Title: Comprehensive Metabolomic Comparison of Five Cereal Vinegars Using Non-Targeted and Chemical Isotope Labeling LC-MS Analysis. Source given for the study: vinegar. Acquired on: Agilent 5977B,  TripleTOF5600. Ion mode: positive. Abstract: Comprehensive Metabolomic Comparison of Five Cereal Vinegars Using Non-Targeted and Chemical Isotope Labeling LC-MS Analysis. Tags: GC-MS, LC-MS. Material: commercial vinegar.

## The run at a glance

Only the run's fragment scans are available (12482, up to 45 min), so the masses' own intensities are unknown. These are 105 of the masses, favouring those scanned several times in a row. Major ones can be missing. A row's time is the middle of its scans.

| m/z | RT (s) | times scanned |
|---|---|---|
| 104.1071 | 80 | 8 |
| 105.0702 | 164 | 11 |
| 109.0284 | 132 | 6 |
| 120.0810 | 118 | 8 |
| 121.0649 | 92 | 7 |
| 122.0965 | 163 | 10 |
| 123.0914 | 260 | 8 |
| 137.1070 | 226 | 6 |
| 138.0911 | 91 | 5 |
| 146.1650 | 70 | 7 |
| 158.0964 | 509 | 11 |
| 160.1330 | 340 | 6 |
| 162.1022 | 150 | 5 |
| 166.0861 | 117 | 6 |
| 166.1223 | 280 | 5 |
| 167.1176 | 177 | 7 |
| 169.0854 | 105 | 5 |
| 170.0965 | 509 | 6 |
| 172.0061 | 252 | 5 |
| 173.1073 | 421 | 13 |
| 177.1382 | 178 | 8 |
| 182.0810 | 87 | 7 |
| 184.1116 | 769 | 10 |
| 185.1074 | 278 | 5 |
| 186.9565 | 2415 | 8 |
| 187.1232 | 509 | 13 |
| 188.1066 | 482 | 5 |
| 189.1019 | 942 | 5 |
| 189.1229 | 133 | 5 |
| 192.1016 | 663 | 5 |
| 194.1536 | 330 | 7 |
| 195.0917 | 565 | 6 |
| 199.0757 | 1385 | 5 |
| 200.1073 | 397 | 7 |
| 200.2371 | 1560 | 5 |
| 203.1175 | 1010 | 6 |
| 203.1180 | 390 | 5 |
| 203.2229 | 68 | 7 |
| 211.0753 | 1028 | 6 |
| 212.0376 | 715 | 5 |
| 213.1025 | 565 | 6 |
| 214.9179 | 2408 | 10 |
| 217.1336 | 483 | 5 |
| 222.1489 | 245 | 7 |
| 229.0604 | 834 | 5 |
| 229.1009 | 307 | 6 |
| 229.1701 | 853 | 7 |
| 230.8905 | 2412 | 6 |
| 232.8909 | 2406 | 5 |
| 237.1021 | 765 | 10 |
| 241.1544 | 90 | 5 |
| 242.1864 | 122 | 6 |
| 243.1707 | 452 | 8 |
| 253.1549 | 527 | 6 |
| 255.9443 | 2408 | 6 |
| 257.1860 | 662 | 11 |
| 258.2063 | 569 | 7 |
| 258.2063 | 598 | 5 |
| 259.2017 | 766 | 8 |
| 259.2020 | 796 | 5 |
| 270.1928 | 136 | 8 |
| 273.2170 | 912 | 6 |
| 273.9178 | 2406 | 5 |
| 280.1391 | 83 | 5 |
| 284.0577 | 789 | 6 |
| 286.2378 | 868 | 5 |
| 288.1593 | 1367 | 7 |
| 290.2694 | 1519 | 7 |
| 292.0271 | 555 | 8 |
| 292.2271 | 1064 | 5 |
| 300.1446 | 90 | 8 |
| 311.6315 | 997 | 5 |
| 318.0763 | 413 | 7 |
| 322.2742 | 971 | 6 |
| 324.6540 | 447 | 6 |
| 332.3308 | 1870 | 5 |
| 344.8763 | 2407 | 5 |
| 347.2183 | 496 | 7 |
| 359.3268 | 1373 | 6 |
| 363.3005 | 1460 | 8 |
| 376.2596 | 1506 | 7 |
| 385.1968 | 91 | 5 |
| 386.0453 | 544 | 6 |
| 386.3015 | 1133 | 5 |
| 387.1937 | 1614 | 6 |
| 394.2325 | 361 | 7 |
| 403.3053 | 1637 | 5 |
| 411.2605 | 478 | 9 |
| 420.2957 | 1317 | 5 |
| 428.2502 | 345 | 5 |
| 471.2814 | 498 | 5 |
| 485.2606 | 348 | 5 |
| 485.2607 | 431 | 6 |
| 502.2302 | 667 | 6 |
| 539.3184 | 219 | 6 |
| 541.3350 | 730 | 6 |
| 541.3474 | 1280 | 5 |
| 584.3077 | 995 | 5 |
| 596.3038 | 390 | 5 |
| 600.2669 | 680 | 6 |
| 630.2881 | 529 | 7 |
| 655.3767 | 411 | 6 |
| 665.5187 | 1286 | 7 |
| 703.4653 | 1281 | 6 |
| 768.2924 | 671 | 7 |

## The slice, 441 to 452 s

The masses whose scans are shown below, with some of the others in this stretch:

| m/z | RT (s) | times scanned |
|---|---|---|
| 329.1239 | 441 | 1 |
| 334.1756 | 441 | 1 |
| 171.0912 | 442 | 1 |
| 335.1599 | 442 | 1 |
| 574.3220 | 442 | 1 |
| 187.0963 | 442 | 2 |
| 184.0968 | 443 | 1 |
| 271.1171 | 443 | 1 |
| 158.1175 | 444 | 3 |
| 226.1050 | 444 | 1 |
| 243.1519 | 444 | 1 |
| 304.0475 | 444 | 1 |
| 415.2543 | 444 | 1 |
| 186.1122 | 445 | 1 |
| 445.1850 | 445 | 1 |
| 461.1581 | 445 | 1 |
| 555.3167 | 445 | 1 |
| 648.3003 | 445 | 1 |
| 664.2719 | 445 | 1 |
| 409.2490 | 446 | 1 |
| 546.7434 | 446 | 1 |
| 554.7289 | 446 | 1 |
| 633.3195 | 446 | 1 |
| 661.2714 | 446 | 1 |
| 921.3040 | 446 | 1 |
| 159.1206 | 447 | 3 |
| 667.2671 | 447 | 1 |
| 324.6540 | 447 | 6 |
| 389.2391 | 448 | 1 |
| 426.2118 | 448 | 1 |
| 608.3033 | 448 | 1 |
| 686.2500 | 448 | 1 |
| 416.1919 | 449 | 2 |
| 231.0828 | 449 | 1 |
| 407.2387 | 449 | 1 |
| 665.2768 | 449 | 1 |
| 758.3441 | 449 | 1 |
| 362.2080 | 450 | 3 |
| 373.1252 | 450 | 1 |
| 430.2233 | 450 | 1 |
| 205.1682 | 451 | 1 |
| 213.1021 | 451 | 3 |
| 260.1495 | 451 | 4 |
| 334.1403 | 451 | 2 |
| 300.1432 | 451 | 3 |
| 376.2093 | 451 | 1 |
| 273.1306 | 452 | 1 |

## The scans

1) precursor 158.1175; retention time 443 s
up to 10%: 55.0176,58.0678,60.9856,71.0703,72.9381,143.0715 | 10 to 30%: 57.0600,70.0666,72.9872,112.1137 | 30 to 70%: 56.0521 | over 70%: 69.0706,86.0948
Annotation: Ion formula probably C8H16NO2+. Possibly formed in the source. Some main peaks are unassigned, so the spectrum may be mixed.

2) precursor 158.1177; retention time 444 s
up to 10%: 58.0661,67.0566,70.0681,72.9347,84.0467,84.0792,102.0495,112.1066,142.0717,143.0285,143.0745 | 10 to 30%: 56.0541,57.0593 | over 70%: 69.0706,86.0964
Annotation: Likely formula C8H15NO2 ([M+H]+, ion C8H16NO2+).
Assigned peaks: 58.0661 C3H8N+; 69.0706 C5H9+; 86.0964 C5H12N+

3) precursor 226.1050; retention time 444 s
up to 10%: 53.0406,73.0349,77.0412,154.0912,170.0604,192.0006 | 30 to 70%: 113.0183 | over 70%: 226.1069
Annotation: The ion is C9H17NNaO4+. Another ion of the same compound would help confirm this.

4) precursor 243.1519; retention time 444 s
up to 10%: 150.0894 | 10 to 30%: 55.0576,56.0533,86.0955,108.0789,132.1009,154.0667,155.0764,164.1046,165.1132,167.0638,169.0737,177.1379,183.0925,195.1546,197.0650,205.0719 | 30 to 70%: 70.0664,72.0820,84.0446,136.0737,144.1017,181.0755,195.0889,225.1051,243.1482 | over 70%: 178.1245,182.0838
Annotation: Fragments with one fitting formula: 86.0955 C5H12N+, 84.0446 C4H6NO+, 72.0820 C4H10N+, 70.0664 C4H8N+. Possible markers: 86.0955 (leucine or isoleucine immonium), 84.0446 (glutamate or glutamine fragment), 70.0664 (proline immonium).

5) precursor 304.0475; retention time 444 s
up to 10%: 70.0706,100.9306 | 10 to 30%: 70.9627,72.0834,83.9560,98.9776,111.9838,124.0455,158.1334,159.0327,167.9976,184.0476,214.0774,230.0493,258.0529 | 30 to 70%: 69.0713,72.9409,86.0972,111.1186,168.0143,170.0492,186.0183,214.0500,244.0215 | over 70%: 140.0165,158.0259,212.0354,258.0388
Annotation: Neutral losses: C2H2O3 to 230.0493. Fragments with one fitting formula: 86.0972 C5H12N+. Possible markers: 86.0972 (leucine or isoleucine immonium).

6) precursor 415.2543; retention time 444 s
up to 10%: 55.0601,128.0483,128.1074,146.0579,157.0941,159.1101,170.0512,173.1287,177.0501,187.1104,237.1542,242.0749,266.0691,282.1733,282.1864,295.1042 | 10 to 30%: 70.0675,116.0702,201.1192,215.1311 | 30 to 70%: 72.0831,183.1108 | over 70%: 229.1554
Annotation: The ion is C19H35N4O6+. This scan alone may not settle the call.

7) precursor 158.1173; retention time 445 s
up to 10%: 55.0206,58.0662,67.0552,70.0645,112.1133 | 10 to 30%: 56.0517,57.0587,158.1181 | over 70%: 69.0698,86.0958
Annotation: Likely formula C8H15NO2 ([M+H]+, ion C8H16NO2+).
Assigned peaks: 58.0662 C3H8N+; 69.0698 C5H9+; 86.0958 C5H12N+; 112.1133 C7H14N+; 158.1181 C8H16NO2+ precursor

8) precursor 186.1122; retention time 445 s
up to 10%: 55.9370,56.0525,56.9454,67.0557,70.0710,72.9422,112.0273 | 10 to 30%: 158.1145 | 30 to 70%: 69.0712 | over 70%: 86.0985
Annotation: The ion is C9H16NO3+. Another ion of the same compound would help confirm this. Some main peaks are unassigned, so the spectrum may be mixed.

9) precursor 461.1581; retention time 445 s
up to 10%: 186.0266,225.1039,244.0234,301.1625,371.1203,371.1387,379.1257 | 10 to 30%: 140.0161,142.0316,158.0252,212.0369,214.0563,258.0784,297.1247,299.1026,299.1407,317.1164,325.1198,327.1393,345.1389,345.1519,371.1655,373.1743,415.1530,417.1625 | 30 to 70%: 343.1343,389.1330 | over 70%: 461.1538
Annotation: Neutral losses: CH2O2 to 415.1530, C8H13NO5 to 258.0784. Ranked ion formulas (unconfirmed): C19H29N2O9S+ 0.32.

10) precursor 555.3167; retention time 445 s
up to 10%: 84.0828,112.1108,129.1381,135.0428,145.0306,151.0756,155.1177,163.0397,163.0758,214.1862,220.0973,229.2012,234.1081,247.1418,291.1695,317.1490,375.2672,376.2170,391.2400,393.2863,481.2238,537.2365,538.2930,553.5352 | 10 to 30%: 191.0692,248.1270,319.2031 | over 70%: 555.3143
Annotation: Fragments with one fitting formula: 129.1381 C7H17N2+. Ranked ion formulas (unconfirmed): C30H43N4O6+ 0.28.

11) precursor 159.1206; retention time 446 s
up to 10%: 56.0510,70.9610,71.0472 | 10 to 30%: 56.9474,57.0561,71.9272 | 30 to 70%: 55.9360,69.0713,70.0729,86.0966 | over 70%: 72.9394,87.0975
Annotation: The ion is C8H16NO2+. The selected precursor is its M+1 isotope peak.

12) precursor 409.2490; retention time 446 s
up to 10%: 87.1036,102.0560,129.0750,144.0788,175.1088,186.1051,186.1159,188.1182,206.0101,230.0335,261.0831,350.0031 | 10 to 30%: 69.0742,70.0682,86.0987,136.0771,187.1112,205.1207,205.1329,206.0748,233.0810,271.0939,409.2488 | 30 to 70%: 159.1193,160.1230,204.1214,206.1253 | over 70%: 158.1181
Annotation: Fragments with one fitting formula: 136.0771 C8H10NO+, 102.0560 C4H8NO2+. Possible markers: 136.0771 (tyrosine immonium).

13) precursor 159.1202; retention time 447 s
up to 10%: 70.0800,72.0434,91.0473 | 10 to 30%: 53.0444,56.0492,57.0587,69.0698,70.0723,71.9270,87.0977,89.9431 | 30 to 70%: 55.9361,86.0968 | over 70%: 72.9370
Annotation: Ion formula probably C8H16NO2+. The selected precursor is its M+1 isotope peak.

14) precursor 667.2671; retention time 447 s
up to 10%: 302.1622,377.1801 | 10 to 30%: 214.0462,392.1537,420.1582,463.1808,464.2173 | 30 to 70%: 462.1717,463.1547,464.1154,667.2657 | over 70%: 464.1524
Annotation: Ranked ion formulas (unconfirmed): C26H43N4O16+ 0.10.

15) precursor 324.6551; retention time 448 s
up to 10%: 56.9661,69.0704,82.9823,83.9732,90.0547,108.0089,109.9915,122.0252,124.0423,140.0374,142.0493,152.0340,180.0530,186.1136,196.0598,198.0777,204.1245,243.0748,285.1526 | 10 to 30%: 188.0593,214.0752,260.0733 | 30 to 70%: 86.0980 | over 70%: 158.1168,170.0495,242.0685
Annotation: Fragments with one fitting formula: 90.0547 C3H8NO2+, 69.0704 C5H9+.

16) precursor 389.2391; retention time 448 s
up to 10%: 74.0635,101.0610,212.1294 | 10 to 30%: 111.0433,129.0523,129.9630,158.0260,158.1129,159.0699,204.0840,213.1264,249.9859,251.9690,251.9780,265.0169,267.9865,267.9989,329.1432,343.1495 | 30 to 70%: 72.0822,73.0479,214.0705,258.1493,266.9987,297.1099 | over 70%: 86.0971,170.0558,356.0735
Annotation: Ion formula probably C17H33N4O6+. This scan alone may not settle the call.

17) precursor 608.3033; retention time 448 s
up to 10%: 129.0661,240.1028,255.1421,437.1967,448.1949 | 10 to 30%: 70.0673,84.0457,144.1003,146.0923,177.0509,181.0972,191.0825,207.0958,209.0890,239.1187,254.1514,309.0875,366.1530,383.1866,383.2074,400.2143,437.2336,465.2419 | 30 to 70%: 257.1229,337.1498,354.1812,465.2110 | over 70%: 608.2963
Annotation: Fragments with one fitting formula: 146.0923 C5H12N3O2+, 84.0457 C4H6NO+. Possible markers: 84.0457 (glutamate or glutamine fragment).

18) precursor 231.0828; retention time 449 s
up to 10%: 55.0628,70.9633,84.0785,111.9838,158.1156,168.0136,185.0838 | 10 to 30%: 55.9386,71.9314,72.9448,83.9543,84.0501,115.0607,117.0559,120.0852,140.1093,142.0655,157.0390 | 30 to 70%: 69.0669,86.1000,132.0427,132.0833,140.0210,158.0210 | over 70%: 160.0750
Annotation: Neutral losses: C3H9NO2 to 140.0210.

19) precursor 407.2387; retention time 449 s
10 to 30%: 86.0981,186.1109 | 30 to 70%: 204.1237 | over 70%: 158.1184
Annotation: Likely formula C9H17NO4 ([2M+H]+, ion C18H35N2O8+). Another ion of the same compound would help confirm this.
Assigned peaks: 158.1184 C8H16NO2+; 204.1237 C9H18NO4+

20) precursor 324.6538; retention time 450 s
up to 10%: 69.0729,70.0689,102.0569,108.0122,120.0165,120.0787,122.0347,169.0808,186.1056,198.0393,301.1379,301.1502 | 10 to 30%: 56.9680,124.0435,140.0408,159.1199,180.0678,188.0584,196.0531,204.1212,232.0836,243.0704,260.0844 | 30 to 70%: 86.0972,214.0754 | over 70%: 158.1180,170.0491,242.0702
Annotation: Fragments with one fitting formula: 122.0347 C5H4N3O+, 86.0972 C5H12N+. Possible markers: 86.0972 (leucine or isoleucine immonium).

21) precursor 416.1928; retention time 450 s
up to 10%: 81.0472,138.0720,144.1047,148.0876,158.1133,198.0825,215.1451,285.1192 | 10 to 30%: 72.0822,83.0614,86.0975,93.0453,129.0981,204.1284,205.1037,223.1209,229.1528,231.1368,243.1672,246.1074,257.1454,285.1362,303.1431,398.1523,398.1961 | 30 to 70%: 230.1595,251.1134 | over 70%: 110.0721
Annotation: Fragments with one fitting formula: 86.0975 C5H12N+, 83.0614 C4H7N2+.

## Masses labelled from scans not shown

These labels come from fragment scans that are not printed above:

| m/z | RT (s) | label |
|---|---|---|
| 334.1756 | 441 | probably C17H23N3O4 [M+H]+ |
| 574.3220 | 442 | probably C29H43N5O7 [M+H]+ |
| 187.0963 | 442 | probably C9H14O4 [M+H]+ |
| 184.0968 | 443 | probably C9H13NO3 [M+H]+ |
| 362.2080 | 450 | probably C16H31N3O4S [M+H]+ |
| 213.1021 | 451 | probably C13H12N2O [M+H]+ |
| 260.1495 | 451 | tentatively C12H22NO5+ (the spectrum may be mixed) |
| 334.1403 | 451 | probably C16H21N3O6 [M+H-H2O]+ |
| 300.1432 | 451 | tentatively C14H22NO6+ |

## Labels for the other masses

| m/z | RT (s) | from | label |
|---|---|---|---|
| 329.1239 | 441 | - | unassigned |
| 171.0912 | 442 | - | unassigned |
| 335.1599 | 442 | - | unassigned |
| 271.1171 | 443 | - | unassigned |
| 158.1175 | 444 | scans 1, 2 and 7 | probably C8H15NO2 [M+H]+ |
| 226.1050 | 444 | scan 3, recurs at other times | probably C9H17NNaO4+ (perhaps background, or a peak's tail) |
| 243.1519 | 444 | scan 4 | unassigned |
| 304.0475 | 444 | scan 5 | unassigned |
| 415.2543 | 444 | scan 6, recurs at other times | probably C19H35N4O6+ (perhaps background, or a peak's tail) |
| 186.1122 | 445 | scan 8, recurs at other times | probably C9H16NO3+ (the spectrum may be mixed) (perhaps background, or a peak's tail) |
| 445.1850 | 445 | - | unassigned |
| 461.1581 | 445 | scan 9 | unassigned |
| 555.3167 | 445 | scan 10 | unassigned |
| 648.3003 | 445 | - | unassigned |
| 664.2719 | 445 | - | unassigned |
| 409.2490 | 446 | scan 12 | unassigned |
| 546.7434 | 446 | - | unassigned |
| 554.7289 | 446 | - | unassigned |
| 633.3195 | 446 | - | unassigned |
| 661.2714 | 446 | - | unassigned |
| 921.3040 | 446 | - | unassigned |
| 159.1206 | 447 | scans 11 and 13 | perhaps an isotope peak of C8H16NO2+ |
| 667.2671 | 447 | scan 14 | unassigned |
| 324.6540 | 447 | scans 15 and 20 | unassigned |
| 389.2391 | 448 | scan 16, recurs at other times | tentatively C17H33N4O6+ (perhaps background, or a peak's tail) |
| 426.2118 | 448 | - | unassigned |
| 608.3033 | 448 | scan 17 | unassigned |
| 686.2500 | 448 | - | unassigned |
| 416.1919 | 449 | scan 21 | unassigned |
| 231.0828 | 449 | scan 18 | unassigned |
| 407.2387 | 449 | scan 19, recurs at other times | probably C9H17NO4 [2M+H]+ (perhaps background, or a peak's tail) |
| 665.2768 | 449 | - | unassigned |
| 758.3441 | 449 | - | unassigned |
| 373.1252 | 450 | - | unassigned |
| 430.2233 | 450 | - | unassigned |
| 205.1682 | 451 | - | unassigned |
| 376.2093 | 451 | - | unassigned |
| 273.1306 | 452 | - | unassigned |